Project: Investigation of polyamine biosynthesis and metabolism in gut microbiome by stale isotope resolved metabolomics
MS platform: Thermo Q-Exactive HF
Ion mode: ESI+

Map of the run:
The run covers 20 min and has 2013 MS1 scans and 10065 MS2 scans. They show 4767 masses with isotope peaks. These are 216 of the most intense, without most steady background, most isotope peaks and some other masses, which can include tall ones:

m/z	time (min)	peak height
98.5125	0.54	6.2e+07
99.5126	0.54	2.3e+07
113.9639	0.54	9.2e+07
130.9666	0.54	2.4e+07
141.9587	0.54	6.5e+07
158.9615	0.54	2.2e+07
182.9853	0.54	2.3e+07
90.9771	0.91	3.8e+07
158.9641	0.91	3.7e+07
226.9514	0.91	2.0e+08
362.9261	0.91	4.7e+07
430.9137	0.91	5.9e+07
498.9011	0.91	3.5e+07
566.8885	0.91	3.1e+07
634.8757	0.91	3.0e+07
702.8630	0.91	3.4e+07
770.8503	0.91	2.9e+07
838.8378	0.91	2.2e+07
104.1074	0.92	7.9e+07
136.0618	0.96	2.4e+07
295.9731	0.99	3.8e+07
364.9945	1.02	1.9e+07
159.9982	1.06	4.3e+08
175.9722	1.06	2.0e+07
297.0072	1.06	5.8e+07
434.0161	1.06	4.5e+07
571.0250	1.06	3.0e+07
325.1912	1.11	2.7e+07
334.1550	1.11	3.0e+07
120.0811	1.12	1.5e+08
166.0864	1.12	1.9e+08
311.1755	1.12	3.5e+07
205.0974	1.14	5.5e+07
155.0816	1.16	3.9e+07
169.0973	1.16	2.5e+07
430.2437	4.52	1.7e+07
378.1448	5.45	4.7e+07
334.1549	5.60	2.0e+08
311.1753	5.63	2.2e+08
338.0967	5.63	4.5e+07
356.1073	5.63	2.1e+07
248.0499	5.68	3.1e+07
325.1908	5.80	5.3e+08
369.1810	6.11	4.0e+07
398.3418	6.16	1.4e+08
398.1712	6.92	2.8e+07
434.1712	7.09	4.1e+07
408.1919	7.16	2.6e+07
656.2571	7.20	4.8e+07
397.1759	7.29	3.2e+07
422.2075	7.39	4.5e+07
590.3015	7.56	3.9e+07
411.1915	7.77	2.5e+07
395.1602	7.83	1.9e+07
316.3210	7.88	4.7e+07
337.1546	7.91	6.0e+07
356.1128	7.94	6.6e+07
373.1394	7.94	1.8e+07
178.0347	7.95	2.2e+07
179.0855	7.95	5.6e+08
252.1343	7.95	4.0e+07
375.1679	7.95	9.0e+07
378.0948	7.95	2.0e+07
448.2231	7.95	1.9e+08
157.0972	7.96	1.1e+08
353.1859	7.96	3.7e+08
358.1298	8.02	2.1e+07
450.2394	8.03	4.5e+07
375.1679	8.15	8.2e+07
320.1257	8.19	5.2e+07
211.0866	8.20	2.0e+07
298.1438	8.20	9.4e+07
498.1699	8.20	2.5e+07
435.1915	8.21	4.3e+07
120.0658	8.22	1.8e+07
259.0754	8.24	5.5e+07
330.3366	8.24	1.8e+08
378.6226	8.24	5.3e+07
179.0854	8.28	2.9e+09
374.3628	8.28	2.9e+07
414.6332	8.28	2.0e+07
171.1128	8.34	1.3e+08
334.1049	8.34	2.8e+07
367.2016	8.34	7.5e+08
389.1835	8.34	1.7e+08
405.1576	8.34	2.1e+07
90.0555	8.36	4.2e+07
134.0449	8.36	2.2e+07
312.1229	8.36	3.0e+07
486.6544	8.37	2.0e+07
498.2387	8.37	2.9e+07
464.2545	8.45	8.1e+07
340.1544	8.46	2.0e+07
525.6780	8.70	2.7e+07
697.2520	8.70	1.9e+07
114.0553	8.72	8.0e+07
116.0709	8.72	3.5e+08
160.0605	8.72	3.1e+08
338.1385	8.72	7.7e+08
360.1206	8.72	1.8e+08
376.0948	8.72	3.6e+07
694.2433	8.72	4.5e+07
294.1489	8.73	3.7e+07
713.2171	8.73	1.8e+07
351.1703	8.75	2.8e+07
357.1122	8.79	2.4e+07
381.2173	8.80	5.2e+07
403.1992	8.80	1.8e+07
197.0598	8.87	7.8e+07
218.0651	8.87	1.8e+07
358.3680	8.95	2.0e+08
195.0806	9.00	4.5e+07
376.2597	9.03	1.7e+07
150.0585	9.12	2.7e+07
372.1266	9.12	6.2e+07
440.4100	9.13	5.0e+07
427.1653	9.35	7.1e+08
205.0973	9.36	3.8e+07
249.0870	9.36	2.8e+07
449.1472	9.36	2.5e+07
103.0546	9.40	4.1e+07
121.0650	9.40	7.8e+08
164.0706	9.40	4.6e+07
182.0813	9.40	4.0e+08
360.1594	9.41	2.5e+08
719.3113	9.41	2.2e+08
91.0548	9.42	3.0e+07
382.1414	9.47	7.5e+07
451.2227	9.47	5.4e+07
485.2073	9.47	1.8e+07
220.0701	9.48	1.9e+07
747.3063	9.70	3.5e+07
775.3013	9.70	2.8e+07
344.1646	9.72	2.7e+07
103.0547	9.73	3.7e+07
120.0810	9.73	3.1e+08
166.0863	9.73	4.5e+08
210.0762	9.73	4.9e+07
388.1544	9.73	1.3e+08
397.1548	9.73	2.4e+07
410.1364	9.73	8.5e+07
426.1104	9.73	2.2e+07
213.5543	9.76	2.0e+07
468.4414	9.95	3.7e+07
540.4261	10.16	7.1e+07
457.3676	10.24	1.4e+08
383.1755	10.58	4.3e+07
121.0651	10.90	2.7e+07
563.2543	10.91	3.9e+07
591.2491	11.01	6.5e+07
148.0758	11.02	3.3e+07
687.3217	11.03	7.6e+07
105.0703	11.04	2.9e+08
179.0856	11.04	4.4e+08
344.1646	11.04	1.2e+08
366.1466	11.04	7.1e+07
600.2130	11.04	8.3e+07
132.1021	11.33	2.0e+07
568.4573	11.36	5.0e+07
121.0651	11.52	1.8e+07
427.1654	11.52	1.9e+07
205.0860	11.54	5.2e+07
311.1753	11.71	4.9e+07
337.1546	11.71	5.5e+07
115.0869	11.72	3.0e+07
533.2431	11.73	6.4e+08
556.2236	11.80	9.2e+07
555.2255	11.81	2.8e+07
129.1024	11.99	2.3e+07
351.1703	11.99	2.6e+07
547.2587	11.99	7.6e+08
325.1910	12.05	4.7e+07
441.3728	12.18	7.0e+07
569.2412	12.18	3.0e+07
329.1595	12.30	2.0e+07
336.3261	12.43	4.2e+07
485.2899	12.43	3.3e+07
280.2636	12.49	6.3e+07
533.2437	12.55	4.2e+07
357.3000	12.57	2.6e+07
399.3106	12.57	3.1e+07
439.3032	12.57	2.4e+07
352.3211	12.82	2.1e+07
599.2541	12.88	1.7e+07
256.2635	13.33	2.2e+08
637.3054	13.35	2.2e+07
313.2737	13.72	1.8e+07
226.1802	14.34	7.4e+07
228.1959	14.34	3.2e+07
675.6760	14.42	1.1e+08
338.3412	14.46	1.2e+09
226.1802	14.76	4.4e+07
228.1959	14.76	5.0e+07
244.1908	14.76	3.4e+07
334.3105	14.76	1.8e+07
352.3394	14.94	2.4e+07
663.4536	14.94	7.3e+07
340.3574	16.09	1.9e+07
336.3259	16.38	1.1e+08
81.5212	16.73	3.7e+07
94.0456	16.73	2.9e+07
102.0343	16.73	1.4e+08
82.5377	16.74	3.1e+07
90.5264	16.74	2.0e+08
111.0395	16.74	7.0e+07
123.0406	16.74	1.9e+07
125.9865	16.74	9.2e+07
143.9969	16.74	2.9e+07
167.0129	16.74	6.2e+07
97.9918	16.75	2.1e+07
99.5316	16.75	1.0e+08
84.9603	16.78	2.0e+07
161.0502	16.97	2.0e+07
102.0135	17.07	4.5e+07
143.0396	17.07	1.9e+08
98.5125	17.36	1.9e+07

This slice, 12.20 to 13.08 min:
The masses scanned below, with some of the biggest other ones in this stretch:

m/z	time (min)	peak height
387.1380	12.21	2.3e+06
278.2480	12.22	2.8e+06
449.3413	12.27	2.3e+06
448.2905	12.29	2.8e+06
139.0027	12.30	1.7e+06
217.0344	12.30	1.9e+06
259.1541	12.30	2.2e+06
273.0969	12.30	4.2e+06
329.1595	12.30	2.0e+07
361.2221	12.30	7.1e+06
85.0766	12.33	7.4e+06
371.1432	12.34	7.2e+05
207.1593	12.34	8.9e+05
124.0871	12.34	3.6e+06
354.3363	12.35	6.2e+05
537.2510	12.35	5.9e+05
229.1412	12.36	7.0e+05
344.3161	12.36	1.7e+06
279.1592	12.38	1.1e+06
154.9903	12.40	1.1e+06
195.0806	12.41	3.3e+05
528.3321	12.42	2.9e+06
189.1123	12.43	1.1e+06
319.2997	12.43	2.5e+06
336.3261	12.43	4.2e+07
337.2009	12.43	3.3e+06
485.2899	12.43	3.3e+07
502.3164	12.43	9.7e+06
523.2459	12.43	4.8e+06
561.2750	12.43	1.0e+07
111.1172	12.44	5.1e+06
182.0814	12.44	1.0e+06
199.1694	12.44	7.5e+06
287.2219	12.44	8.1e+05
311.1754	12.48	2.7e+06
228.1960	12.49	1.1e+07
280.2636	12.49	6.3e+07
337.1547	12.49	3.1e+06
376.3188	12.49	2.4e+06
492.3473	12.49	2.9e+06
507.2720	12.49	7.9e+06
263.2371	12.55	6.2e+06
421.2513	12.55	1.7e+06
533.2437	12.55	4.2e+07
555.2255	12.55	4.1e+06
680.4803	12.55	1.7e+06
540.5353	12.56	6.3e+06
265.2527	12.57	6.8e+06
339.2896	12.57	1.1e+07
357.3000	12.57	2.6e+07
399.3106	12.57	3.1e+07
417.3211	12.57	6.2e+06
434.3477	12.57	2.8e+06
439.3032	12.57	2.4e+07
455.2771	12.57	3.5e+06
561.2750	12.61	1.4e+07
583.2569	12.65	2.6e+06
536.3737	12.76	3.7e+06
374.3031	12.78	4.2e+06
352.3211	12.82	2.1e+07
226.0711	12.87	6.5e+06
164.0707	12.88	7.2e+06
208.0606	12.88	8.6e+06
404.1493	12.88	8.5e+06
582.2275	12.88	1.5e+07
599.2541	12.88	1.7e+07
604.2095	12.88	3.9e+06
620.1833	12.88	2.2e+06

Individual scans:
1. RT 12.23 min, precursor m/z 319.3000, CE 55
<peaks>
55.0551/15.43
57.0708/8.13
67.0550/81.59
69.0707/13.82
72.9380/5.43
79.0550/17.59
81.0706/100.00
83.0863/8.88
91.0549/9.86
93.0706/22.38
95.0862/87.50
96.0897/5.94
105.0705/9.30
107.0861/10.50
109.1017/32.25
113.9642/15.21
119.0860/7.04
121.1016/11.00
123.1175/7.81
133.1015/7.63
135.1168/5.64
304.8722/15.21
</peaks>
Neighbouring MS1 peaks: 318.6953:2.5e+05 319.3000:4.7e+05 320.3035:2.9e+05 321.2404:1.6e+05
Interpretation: Small ions: 133.1015 C10H13+, 123.1175 C9H15+, 121.1016 C9H13+, 119.0860 C9H11+, 109.1017 C8H13+, 107.0861 C8H11+, 105.0705 C8H9+, 95.0862 C7H11+, 93.0706 C7H9+, 91.0549 C7H7+, 83.0863 C6H11+, 81.0706 C6H9+, 79.0550 C6H7+.

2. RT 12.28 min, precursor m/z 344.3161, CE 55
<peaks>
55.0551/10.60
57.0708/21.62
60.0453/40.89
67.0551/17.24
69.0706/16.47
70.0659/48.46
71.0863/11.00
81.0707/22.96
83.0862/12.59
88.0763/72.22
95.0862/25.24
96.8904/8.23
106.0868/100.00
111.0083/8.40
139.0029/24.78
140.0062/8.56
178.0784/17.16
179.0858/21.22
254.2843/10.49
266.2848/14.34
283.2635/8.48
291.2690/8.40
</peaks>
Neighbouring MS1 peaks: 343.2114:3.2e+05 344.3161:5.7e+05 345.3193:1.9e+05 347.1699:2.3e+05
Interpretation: Likely formula C20H41NO3 ([M+H]+, ion C20H42NO3+). (p = 0.80).
Annotated peaks:
- m/z 55.0551 C4H7+
- m/z 57.0708 C4H9+
- m/z 60.0453 C2H6NO+
- m/z 67.0551 C5H7+
- m/z 69.0706 C5H9+
- m/z 70.0659 C4H8N+
- m/z 71.0863 C5H11+
- m/z 81.0707 C6H9+
- m/z 83.0862 C6H11+
- m/z 88.0763 C4H10NO+
- m/z 95.0862 C7H11+
- m/z 106.0868 C4H12NO2+
- m/z 254.2843 C17H36N+ loss of C3H6O3
- m/z 266.2848 C18H36N+ loss of C2H6O3
- m/z 283.2635 C18H35O2+ loss of C2H7NO
- m/z 291.2690 C20H35O+ loss of 2 H2O + NH3
Chance of each structure for C20H41NO3 [M+H]+:
- N,N-bis(2-hydroxyethyl)hexadecanamide, CCCCCCCCCCCCCCCC(=O)N(CCO)CCO, p=48%
- other, p=52%

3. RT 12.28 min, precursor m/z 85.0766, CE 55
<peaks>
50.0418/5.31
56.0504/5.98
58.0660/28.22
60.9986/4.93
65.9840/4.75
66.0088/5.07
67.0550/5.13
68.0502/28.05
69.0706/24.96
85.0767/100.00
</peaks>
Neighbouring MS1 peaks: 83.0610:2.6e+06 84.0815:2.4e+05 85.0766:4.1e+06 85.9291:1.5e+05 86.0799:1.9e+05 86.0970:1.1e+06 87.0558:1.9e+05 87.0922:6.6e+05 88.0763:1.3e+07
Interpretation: Likely formula C4H8N2 ([M+H]+, ion C4H9N2+). (p = 0.84).
Annotated peaks:
- m/z 56.0504 C3H6N+ loss of CH3N
- m/z 58.0660 C3H8N+ loss of HCN
- m/z 68.0502 C4H6N+ loss of NH3
- m/z 85.0767 precursor
Chance of each structure for C4H8N2 [M+H]+:
- Dimethylaminoacetonitrile, CN(C)CC#N, p=14%
- 2-methyl-4,5-dihydro-1H-imidazole, CC1=NCCN1, p=4%
- other, p=82%

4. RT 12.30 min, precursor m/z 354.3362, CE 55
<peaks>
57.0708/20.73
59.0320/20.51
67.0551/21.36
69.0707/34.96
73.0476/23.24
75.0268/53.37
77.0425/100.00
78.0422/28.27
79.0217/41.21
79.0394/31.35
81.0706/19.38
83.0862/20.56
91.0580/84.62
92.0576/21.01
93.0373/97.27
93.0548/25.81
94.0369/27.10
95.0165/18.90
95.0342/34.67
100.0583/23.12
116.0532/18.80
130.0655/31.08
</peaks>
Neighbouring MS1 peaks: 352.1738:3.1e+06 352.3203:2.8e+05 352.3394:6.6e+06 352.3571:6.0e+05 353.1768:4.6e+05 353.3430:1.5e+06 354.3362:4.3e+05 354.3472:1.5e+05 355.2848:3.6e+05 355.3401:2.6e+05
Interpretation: Small ions: 130.0655 C9H8N+, 93.0548 C3H9O3+, 83.0862 C6H11+, 81.0706 C6H9+, 79.0394 C2H7O3+. Often a marker: 130.0655 (indole methylene); isomers are possible.

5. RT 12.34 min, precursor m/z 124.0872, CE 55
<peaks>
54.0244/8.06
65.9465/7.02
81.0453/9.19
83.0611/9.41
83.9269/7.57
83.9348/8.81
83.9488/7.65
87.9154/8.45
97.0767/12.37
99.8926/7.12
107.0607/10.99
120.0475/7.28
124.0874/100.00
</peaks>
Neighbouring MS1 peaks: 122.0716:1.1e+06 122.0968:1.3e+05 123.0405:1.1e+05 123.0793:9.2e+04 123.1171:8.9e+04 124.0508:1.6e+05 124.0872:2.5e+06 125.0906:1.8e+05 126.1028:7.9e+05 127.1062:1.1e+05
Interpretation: Tentative composition C6H10N3+.

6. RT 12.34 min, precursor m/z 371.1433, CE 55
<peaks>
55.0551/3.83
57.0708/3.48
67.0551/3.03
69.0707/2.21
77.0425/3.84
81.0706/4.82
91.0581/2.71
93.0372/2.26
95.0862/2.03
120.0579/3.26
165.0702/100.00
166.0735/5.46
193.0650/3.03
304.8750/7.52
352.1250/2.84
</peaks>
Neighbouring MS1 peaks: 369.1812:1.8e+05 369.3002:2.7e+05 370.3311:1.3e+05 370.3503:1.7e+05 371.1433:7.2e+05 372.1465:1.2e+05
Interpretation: Ranked ion formulas (unconfirmed): C28H19O+ 0.78; C20H23N2O3S+ 0.21.

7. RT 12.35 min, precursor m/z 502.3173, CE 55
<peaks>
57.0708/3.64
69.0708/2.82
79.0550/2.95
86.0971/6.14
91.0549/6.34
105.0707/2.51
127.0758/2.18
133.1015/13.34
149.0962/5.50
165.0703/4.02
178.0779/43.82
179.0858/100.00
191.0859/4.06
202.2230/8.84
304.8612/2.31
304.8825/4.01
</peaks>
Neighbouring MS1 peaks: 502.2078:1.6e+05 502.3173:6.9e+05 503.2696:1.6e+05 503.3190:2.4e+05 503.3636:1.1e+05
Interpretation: Tentatively CCCc1ccc(C2OC(C(O)CO)C3OC(c4ccc(CCC)cc4)OC(CCC)C3O2)cc1 (C29H40O6, [M+NH4]+). (p = 0.60).
Annotated peaks:
- m/z 91.0549 C7H7+
- m/z 133.1015 C10H13+
- m/z 149.0962 C10H13O+
- m/z 165.0703 C13H9+
- m/z 178.0779 C14H10+•
- m/z 179.0858 C14H11+
- m/z 191.0859 C15H11+
Chance of each structure for C29H40O6 [M+NH4]+:
- CCCc1ccc(C2OC(C(O)CO)C3OC(c4ccc(CCC)cc4)OC(CCC)C3O2)cc1, p=60%
- other, p=40%

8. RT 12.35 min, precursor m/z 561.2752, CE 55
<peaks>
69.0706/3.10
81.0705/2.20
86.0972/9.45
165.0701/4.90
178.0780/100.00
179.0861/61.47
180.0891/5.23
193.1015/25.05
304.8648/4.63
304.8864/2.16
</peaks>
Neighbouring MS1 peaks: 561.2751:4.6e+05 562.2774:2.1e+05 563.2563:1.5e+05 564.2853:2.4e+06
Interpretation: Ranked ion formulas (unconfirmed): C36H37N2O4+ 0.59. If right, neutral C36H36N2O4, [M+H]+. If C36H37N2O4+: assigned ions: 193.1015 C15H13+, 179.0861 C14H11+, 165.0701 C13H9+, 86.0972 C5H12N+.

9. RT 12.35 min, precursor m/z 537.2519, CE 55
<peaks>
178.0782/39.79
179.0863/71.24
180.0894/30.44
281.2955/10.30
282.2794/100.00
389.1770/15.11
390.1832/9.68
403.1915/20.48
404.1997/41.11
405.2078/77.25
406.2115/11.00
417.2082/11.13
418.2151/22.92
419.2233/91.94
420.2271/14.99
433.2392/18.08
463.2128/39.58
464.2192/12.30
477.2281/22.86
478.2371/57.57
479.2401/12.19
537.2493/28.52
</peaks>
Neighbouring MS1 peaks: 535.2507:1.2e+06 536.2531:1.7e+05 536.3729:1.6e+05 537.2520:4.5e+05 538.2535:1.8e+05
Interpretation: Tentative composition C32H33N4O4+. (p = 0.56).
Annotated peaks:
- m/z 178.0782 C14H10+•
- m/z 179.0863 C14H11+
- m/z 390.1832 C23H24N3O3+ loss of C9H9NO
- m/z 403.1915 C26H27O4+ loss of C6H6N4
- m/z 418.2151 C25H28N3O3+ loss of C7H5NO
- m/z 478.2371 C30H30N4O2+•
- m/z 537.2493 precursor
Chance of each structure for C32H32N4O4 [M+H]+:
- CCC1=C(C)C2=CC3=NC(=CC4=NC(=CC5=NC(=CC1=N2)C(C)=C5)C(C)=C4CCC(=O)O)C(CCC(=O)O)=C3C, p=8%
- C=Cc1c(C)c2cc3nc(cc4[nH]c(cc5nc(cc1[nH]2)C(C)=C5CC)c(C)c4C(=O)O)C(CCC(=O)O)=C3C, p=3%
- CC1=C(C)C2=NC1=CC1=NC(=CC3=NC(=CC4=NC(=C2)C(C)=C4C)C(C)=C3CCC(=O)O)C(CCC(=O)O)=C1C (in silico), p=3%
- other, p=86%

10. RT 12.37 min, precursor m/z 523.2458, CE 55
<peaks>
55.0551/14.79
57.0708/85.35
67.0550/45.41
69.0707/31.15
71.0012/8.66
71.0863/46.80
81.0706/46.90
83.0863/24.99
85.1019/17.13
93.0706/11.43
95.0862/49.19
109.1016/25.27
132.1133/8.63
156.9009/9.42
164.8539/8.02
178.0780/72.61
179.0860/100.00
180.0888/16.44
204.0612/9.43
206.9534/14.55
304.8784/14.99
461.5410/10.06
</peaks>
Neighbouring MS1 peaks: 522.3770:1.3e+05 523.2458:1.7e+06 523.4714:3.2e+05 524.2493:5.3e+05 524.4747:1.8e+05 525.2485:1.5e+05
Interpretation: Elutes with scan 7, and the two masses fit one molecule, C29H40O6, as [M+NH4]+ there and [M+K]+ here. Tentatively CCCc1ccc(C2OC(C(O)CO)C3OC(c4ccc(CCC)cc4)OC(CCC)C3O2)cc1 (C29H40O6, [M+K]+). Another ion of the same compound would help confirm this. (p = 0.56).
Annotated peaks:
- m/z 55.0551 C4H7+
- m/z 57.0708 C4H9+
- m/z 67.0550 C5H7+
- m/z 69.0707 C5H9+
- m/z 71.0863 C5H11+
- m/z 81.0706 C6H9+
- m/z 83.0863 C6H11+
- m/z 85.1019 C6H13+
- m/z 93.0706 C7H9+
- m/z 95.0862 C7H11+
- m/z 109.1016 C8H13+
- m/z 178.0780 C14H10+•
- m/z 179.0860 C14H11+

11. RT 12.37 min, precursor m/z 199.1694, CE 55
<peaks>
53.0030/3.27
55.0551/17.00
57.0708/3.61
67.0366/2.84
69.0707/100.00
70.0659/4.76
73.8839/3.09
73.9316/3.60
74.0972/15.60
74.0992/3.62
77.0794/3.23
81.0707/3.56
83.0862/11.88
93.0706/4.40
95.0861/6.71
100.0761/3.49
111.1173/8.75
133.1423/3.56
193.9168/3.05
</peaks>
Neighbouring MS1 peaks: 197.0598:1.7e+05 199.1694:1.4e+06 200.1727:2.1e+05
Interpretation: Likely formula C12H22O2 ([M+H]+, ion C12H23O2+). (p = 0.86).
Annotated peaks:
- m/z 55.0551 C4H7+ loss of C8H16O2
- m/z 69.0707 C5H9+ loss of C7H14O2
- m/z 83.0862 C6H11+ loss of C6H12O2
- m/z 93.0706 C7H9+
- m/z 95.0861 C7H11+ loss of C5H12O2
- m/z 111.1173 C8H15+ loss of C4H8O2

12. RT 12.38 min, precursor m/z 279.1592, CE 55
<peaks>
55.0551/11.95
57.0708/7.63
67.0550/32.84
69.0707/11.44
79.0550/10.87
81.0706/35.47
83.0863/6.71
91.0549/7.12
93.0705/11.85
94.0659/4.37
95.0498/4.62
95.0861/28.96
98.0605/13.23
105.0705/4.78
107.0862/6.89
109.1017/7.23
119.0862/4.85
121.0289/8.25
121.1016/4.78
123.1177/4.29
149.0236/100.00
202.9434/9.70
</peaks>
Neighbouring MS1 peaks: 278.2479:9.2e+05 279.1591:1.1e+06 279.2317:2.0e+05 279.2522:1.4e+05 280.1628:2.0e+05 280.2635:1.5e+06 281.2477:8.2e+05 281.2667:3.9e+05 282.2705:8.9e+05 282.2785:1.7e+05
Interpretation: The ion is C16H23O4+. A better scan would help confirm this. (p = 0.95).
Annotated peaks:
- m/z 55.0551 C4H7+
- m/z 57.0708 C4H9+
- m/z 67.0550 C5H7+
- m/z 69.0707 C5H9+
- m/z 79.0550 C6H7+
- m/z 81.0706 C6H9+ loss of C10H14O4
- m/z 83.0863 C6H11+ loss of C10H12O4
- m/z 91.0549 C7H7+ loss of C9H16O4
- m/z 93.0705 C7H9+ loss of C9H14O4
- m/z 95.0498 C6H7O+ loss of C10H16O3
- m/z 95.0861 C7H11+ loss of C9H12O4
- m/z 105.0705 C8H9+ loss of C8H14O4
- m/z 107.0862 C8H11+ loss of C8H12O4
- m/z 109.1017 C8H13+ loss of C8H10O4
- m/z 119.0862 C9H11+ loss of C7H12O4
- m/z 121.0289 C7H5O2+ loss of C9H18O2
- m/z 121.1016 C9H13+ loss of C7H10O4
- m/z 123.1177 C9H15+ loss of C7H8O4
- m/z 149.0236 C8H5O3+ loss of C8H18O

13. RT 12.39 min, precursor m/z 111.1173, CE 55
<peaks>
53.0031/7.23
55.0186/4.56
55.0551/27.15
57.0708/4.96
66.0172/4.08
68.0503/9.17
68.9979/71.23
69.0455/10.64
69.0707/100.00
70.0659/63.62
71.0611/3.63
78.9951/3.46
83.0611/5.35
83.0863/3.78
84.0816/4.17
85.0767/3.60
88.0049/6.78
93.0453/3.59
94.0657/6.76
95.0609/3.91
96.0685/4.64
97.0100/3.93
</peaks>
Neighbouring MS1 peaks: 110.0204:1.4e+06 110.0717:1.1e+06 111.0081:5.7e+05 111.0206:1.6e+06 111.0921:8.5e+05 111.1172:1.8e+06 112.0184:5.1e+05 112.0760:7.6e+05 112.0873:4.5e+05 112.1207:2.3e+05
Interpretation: Losses from the precursor: C3H6 to 69.0707. Small ions: 69.0707 C5H9+. The spectrum may be mixed.

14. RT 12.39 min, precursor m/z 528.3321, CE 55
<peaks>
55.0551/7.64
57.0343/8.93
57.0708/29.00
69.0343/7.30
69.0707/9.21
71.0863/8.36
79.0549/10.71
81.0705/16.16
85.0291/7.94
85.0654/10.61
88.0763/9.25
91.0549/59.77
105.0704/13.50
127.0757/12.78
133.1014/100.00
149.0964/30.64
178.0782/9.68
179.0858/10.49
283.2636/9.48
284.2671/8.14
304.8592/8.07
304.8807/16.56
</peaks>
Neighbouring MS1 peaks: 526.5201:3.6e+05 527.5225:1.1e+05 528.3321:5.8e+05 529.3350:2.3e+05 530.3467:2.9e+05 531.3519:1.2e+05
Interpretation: Ranked ion formulas (unconfirmed): C31H46NO6+ 0.83. If C31H46NO6+: peaks explained: 283.2636 C18H35O2+, 179.0858 C14H11+, 149.0964 C10H13O+, 133.1014 C10H13+, 127.0757 C7H11O2+, 105.0704 C8H9+, 91.0549 C7H7+, 88.0763 C4H10NO+, 85.0654 C5H9O+, 85.0291 C4H5O2+, 81.0705 C6H9+, 79.0549 C6H7+, 71.0863 C5H11+, 69.0707 C5H9+, 69.0343 C4H5O+, 57.0708 C4H9+, 57.0343 C3H5O+, 55.0551 C4H7+.

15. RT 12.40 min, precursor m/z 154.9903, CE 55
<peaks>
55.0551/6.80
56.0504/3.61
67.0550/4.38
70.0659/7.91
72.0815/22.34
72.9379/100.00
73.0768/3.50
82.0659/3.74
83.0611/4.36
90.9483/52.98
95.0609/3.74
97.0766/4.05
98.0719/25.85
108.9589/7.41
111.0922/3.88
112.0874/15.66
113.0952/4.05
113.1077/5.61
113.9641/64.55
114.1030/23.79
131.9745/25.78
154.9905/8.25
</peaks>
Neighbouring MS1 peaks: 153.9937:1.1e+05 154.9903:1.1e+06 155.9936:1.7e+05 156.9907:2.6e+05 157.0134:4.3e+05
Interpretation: No confident match or formula.

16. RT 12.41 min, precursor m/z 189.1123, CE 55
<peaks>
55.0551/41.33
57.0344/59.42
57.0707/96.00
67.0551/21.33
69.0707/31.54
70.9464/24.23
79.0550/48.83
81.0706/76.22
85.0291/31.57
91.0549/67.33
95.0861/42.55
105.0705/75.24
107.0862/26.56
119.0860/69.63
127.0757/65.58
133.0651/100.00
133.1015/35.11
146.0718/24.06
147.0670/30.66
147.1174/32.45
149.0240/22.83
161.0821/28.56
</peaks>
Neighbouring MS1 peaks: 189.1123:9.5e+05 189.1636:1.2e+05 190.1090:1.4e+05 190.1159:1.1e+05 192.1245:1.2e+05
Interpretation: Likely formula C9H16O4 ([M+H]+, ion C9H17O4+). (p = 0.79).
Annotated peaks:
- m/z 55.0551 C4H7+ loss of C5H10O4
- m/z 57.0344 C3H5O+ loss of C6H12O3
- m/z 57.0707 C4H9+ loss of C5H8O4
- m/z 67.0551 C5H7+ loss of C4H10O4
- m/z 69.0707 C5H9+ loss of C4H8O4
- m/z 79.0550 C6H7+
- m/z 81.0706 C6H9+ loss of C3H8O4
- m/z 85.0291 C4H5O2+ loss of C5H12O2
- m/z 91.0549 C7H7+
- m/z 95.0861 C7H11+ loss of C2H6O4
- m/z 105.0705 C8H9+
- m/z 107.0862 C8H11+
- m/z 127.0757 C7H11O2+ loss of C2H6O2
- m/z 161.0821 C7H13O4+ loss of C2H4

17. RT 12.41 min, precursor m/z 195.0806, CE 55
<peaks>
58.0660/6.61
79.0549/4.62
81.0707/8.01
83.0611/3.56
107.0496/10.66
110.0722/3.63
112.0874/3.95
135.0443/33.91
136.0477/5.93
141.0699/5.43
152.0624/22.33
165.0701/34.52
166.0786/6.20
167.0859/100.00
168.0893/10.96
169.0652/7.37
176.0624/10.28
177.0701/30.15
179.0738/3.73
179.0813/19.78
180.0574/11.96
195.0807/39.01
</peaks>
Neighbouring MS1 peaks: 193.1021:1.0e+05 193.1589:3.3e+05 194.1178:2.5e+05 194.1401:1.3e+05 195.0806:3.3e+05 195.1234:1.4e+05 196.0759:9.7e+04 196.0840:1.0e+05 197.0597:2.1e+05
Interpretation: Likely formula C14H10O ([M+H]+, ion C14H11O+). (p = 0.73).
Annotated peaks:
- m/z 79.0549 C6H7+ loss of C8H4O
- m/z 107.0496 C7H7O+ loss of C7H4
- m/z 141.0699 C11H9+ loss of C3H2O
- m/z 152.0624 C12H8+•
- m/z 165.0701 C13H9+ loss of CH2O
- m/z 167.0859 C13H11+ loss of CO
- m/z 169.0652 C12H9O+ loss of C2H2
- m/z 176.0624 C14H8+•
- m/z 177.0701 C14H9+ loss of H2O
- m/z 180.0574 C13H8O+•
- m/z 195.0807 precursor
Chance of each structure for C14H10O [M+H]+:
- 9-phenanthrol, Oc1cc2ccccc2c2ccccc12, p=6%
- 9,10-epoxy-9,10-dihydrophenanthrene, c1ccc2c(c1)-c1ccccc1C1OC21, p=4%
- 1-Hydroxyphenanthrene, Oc1cccc2c1ccc1ccccc12, p=3%
- other, p=87%

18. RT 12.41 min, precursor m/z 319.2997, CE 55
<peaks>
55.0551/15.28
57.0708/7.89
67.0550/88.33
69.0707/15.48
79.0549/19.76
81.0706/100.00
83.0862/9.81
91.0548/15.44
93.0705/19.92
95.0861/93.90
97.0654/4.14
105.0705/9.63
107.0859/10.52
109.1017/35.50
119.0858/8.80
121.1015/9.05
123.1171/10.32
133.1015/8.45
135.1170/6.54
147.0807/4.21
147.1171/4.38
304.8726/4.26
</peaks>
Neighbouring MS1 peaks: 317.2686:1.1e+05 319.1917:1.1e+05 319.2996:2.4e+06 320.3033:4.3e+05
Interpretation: Likely formula C22H40O2 ([M+H-H2O]+, ion C22H39O+). (p = 0.82).
Annotated peaks:
- m/z 55.0551 C4H7+
- m/z 57.0708 C4H9+
- m/z 67.0550 C5H7+
- m/z 69.0707 C5H9+
- m/z 79.0549 C6H7+
- m/z 81.0706 C6H9+
- m/z 83.0862 C6H11+
- m/z 91.0548 C7H7+
- m/z 93.0705 C7H9+
- m/z 95.0861 C7H11+
- m/z 97.0654 C6H9O+
- m/z 105.0705 C8H9+
- m/z 107.0859 C8H11+
- m/z 109.1017 C8H13+
- m/z 119.0858 C9H11+
- m/z 121.1015 C9H13+ loss of C13H26O
- m/z 123.1171 C9H15+ loss of C13H24O
- m/z 133.1015 C10H13+ loss of C12H26O
- m/z 135.1170 C10H15+ loss of C12H24O
- m/z 147.1171 C11H15+ loss of C11H24O

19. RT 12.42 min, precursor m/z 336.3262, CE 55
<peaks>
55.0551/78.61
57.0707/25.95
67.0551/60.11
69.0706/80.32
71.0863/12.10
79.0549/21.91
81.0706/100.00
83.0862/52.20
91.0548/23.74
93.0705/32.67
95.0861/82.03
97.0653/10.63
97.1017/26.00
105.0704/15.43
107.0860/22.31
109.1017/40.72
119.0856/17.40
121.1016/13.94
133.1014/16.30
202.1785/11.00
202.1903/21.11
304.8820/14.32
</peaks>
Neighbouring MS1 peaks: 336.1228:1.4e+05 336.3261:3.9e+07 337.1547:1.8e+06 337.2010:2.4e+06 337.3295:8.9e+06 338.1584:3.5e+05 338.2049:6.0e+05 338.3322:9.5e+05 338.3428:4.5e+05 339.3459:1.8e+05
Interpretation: A weak lead: FA 22:2 amide, C22H41NO, [M+H]+. (p = 0.90).
Annotated peaks:
- m/z 55.0551 C4H7+
- m/z 57.0707 C4H9+
- m/z 67.0551 C5H7+
- m/z 69.0706 C5H9+
- m/z 71.0863 C5H11+
- m/z 79.0549 C6H7+
- m/z 81.0706 C6H9+
- m/z 83.0862 C6H11+
- m/z 91.0548 C7H7+
- m/z 93.0705 C7H9+
- m/z 95.0861 C7H11+
- m/z 97.0653 C6H9O+
- m/z 97.1017 C7H13+
- m/z 105.0704 C8H9+
- m/z 107.0860 C8H11+
- m/z 109.1017 C8H13+
- m/z 119.0856 C9H11+
- m/z 121.1016 C9H13+
- m/z 133.1014 C10H13+

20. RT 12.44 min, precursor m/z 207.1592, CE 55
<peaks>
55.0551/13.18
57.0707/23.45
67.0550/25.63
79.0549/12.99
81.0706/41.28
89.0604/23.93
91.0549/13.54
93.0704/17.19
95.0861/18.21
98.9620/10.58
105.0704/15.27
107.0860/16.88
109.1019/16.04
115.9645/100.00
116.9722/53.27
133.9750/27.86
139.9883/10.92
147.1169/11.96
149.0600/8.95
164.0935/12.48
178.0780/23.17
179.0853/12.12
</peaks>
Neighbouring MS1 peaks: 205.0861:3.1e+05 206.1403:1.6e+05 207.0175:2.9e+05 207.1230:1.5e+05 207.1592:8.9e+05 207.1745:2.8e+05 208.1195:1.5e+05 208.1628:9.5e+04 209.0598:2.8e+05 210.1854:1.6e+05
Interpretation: Tentative composition C10H23O4+. This spectrum alone may not be enough to confirm it. Much of the strong signal is not assigned to this ion.

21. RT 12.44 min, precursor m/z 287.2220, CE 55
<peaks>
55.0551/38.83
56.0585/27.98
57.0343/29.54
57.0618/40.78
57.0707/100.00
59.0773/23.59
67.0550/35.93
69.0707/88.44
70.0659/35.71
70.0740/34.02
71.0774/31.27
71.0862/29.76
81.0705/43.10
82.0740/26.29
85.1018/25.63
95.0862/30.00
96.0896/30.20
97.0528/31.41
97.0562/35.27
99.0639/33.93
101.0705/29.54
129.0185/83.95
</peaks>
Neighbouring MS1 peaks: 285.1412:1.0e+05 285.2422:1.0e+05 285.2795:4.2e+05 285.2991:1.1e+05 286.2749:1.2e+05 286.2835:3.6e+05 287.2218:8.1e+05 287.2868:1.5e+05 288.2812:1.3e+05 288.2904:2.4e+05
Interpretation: Small ions: 95.0862 C7H11+, 85.1018 C6H13+, 81.0705 C6H9+, 71.0862 C5H11+, 70.0659 C4H8N+, 69.0707 C5H9+, 67.0550 C5H7+. Often a marker: 70.0659 (proline immonium); isomers are possible.

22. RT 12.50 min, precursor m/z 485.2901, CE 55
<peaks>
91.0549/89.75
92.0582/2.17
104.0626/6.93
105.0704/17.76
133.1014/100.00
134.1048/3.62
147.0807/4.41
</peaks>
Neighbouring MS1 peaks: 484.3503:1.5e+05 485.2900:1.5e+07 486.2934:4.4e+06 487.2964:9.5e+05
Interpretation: Comes out with scan 7, and together they fit one molecule, C29H40O6, as [M+NH4]+ there and [M+H]+ here. [M+H]+ of C29H40O6; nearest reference C(CC)c1ccc(C2OC(C(O)CO)C3OC(c4ccc(CCC)cc4)OC(CCC)C3O2)cc1, or a close isomer.
Annotated peaks:
- m/z 91.0549 C7H7+
- m/z 105.0704 C8H9+
- m/z 133.1014 C10H13+
- m/z 147.0807 C10H11O+

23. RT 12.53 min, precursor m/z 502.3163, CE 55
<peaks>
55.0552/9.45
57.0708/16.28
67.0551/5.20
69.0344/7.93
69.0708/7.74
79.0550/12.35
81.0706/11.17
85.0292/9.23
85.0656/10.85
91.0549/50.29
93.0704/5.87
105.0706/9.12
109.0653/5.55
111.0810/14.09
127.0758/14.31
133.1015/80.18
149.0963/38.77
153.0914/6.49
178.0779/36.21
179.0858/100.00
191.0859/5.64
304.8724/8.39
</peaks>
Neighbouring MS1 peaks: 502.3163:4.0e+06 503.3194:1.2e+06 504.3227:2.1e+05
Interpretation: Tentatively CCCc1ccc(C2OC(C(O)CO)C3OC(c4ccc(CCC)cc4)OC(CCC)C3O2)cc1 (C29H40O6, [M+NH4]+). (p = 0.59).
Annotated peaks:
- m/z 55.0552 C4H7+
- m/z 57.0708 C4H9+
- m/z 67.0551 C5H7+
- m/z 69.0344 C4H5O+
- m/z 69.0708 C5H9+
- m/z 79.0550 C6H7+
- m/z 81.0706 C6H9+
- m/z 85.0292 C4H5O2+
- m/z 85.0656 C5H9O+
- m/z 91.0549 C7H7+
- m/z 93.0704 C7H9+
- m/z 105.0706 C8H9+
- m/z 109.0653 C7H9O+
- m/z 111.0810 C7H11O+
- m/z 127.0758 C7H11O2+
- m/z 133.1015 C10H13+
- m/z 149.0963 C10H13O+
- m/z 153.0914 C9H13O2+
- m/z 178.0779 C14H10+•
- m/z 179.0858 C14H11+
- m/z 191.0859 C15H11+
Chance of each structure for C29H40O6 [M+NH4]+:
- CCCc1ccc(C2OC(C(O)CO)C3OC(c4ccc(CCC)cc4)OC(CCC)C3O2)cc1, p=59%
- other, p=41%

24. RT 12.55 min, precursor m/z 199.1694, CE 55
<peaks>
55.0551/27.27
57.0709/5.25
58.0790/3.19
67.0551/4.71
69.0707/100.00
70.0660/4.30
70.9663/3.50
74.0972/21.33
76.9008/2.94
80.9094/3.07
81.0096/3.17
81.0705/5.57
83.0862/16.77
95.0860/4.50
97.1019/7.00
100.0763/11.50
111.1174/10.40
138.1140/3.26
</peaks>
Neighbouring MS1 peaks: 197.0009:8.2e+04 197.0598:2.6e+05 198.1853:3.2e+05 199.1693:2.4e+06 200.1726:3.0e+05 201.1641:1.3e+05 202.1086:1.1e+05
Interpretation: Likely formula C12H22O2 ([M+H]+, ion C12H23O2+). (p = 0.87).
Annotated peaks:
- m/z 55.0551 C4H7+ loss of C8H16O2
- m/z 57.0709 C4H9+ loss of C8H14O2
- m/z 67.0551 C5H7+ loss of C7H16O2
- m/z 69.0707 C5H9+ loss of C7H14O2
- m/z 81.0705 C6H9+ loss of C6H14O2
- m/z 83.0862 C6H11+ loss of C6H12O2
- m/z 95.0860 C7H11+ loss of C5H12O2
- m/z 97.1019 C7H13+ loss of C5H10O2
- m/z 111.1174 C8H15+ loss of C4H8O2

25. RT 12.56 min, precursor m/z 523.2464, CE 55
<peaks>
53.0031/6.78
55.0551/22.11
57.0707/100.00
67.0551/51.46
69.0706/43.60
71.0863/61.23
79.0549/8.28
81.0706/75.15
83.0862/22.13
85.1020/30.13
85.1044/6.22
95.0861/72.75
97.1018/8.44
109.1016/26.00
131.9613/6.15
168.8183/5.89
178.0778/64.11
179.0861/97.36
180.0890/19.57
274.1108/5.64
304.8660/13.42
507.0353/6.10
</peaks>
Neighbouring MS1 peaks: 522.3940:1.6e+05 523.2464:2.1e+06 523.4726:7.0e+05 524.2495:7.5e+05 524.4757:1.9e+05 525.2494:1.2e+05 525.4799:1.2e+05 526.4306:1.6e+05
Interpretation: This mass peaks at the same time as that of scan 7, and the two masses fit one molecule, C29H40O6, as [M+NH4]+ there and [M+K]+ here. Tentatively CCCc1ccc(C2OC(C(O)CO)C3OC(c4ccc(CCC)cc4)OC(CCC)C3O2)cc1 (C29H40O6, [M+K]+). Another ion of the same compound would help confirm this. (p = 0.56).
Annotated peaks:
- m/z 53.0031 C3HO+
- m/z 55.0551 C4H7+
- m/z 57.0707 C4H9+
- m/z 67.0551 C5H7+
- m/z 69.0706 C5H9+
- m/z 71.0863 C5H11+
- m/z 79.0549 C6H7+
- m/z 81.0706 C6H9+
- m/z 83.0862 C6H11+
- m/z 85.1020 C6H13+
- m/z 95.0861 C7H11+
- m/z 97.1018 C7H13+
- m/z 109.1016 C8H13+
- m/z 178.0778 C14H10+•
- m/z 179.0861 C14H11+

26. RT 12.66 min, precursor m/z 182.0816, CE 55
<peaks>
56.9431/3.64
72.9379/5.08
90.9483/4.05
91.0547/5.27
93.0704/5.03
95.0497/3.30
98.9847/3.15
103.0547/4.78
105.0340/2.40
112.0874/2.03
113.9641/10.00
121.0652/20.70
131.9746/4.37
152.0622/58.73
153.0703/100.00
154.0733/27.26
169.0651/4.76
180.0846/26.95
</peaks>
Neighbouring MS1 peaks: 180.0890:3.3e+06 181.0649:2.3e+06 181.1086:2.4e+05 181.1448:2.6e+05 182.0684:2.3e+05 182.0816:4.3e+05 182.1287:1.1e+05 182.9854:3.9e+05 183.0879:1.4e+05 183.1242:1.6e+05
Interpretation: Small ions: 121.0652 C8H9O+, 93.0704 C7H9+, 91.0547 C7H7+.

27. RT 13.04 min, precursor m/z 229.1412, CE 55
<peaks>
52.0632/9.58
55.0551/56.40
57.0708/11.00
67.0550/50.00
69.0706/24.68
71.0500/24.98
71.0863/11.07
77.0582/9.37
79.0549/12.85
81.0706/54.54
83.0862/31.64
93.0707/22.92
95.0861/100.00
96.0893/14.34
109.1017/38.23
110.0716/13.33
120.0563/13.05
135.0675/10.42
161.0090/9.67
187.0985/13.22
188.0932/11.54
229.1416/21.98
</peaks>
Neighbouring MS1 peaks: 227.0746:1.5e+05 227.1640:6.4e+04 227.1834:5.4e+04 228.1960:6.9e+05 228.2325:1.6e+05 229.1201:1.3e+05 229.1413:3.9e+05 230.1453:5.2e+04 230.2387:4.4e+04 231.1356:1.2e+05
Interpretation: Tentative composition C10H22NaO4+. (p = 0.51).
Annotated peaks:
- m/z 55.0551 C4H7+
- m/z 57.0708 C4H9+ loss of C6H13NaO4
- m/z 67.0550 C5H7+
- m/z 69.0706 C5H9+
- m/z 71.0500 C4H7O+
- m/z 71.0863 C5H11+ loss of C5H11NaO4
- m/z 79.0549 C6H7+
- m/z 81.0706 C6H9+
- m/z 83.0862 C6H11+
- m/z 93.0707 C7H9+
- m/z 95.0861 C7H11+
- m/z 109.1017 C8H13+
- m/z 229.1416 precursor

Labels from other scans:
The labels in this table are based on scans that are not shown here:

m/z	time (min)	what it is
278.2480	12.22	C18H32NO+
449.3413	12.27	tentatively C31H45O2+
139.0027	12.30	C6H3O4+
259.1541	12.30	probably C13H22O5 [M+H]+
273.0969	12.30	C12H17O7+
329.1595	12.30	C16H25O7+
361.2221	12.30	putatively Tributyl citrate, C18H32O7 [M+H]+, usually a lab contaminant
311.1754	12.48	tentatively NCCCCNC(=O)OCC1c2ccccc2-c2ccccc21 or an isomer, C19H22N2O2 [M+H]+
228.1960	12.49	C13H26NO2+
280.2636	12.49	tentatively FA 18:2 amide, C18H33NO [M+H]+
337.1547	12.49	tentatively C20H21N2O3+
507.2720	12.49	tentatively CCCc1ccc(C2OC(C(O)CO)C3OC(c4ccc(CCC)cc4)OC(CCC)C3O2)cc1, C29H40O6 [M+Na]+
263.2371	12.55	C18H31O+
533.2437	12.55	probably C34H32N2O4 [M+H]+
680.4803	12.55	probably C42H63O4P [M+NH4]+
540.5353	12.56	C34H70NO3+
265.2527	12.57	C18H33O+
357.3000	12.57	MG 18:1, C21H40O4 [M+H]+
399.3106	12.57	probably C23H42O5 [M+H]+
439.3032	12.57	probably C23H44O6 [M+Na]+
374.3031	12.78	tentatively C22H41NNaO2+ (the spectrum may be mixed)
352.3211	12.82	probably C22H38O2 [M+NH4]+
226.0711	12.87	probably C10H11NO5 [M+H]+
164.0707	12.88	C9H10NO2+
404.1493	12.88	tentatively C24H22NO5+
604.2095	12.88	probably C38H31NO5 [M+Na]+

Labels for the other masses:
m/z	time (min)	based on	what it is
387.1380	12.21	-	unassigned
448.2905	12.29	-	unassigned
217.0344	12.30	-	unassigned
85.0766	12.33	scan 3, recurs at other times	probably C4H8N2 [M+H]+ (perhaps background, or a peak's tail)
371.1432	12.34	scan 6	unassigned
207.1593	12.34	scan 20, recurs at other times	tentatively C10H23O4+ (the spectrum may be mixed) (perhaps background, or a peak's tail)
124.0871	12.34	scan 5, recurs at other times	tentatively C6H10N3+ (perhaps background, or a peak's tail)
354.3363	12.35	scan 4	unassigned
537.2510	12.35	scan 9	tentatively C32H33N4O4+
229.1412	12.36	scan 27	tentatively C10H22NaO4+
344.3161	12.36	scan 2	probably C20H41NO3 [M+H]+
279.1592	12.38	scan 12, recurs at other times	probably C16H23O4+ (perhaps background, or a peak's tail)
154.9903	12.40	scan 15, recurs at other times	unassigned (perhaps background, or a peak's tail)
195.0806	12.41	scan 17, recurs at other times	probably C14H10O [M+H]+ (perhaps background, or a peak's tail)
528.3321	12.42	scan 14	unassigned
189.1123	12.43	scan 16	probably C9H16O4 [M+H]+
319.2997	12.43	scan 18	probably C22H40O2 [M+H-H2O]+
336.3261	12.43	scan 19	tentatively FA 22:2 amide, C22H41NO [M+H]+, usually a lab contaminant
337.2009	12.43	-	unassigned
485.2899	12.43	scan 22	tentatively CCCc1ccc(C2OC(C(O)CO)C3OC(c4ccc(CCC)cc4)OC(CCC)C3O2)cc1 or an isomer, C29H40O6 [M+H]+
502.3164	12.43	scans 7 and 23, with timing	probably [M+NH4]+ of the molecule that gives 485.2899 (C29H40O6)
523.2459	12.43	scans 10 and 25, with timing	probably [M+K]+ of the molecule that gives 485.2899 (C29H40O6)
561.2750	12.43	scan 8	unassigned
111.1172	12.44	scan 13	unassigned
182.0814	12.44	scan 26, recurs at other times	unassigned (perhaps background, or a peak's tail)
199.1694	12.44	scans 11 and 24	probably C12H22O2 [M+H]+
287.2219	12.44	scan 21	unassigned
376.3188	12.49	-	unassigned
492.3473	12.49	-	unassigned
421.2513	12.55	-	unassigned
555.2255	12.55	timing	probably [M+Na]+ of the molecule that gives 533.2437 (C34H32N2O4)
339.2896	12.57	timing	probably [M+H-H2O]+ of the molecule that gives 357.3000 (MG 18:1)
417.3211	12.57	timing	probably [M+H]+ of the molecule that gives 439.3032 (C23H44O6)
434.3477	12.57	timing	probably [M+NH4]+ of the molecule that gives 439.3032 (C23H44O6)
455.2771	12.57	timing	probably [M+K]+ of the molecule that gives 439.3032 (C23H44O6)
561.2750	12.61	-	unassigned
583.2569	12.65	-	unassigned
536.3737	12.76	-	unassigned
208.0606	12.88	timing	probably [M+H-H2O]+ of the molecule that gives 226.0711 (C10H11NO5)
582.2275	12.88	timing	probably [M+H]+ of the molecule that gives 604.2095 (C38H31NO5)
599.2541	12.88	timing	probably [M+NH4]+ of the molecule that gives 604.2095 (C38H31NO5)
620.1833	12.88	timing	probably [M+K]+ of the molecule that gives 604.2095 (C38H31NO5)

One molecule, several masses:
- At 12.43 min, 3 masses probably come from one molecule, tentatively CCCc1ccc(C2OC(C(O)CO)C3OC(c4ccc(CCC)cc4)OC(CCC)C3O2)cc1 or an isomer (C29H40O6): 485.2899 [M+H]+, 502.3164 [M+NH4]+ and 523.2459 [M+K]+.
- At 12.55 min, 2 masses probably come from one molecule, C34H32N2O4: 533.2437 [M+H]+ and 555.2255 [M+Na]+.
- At 12.57 min, 2 masses probably come from one molecule, MG 18:1 (C21H40O4): 357.3000 [M+H]+ and 339.2896 [M+H-H2O]+.
- At 12.57 min, 4 masses probably come from one molecule, C23H44O6: 439.3032 [M+Na]+, 417.3211 [M+H]+, 434.3477 [M+NH4]+ and 455.2771 [M+K]+.
- At 12.87 min, 2 masses probably come from one molecule, C10H11NO5: 226.0711 [M+H]+ and 208.0606 [M+H-H2O]+.
- At 12.88 min, 4 masses probably come from one molecule, C38H31NO5: 604.2095 [M+Na]+, 582.2275 [M+H]+, 599.2541 [M+NH4]+ and 620.1833 [M+K]+.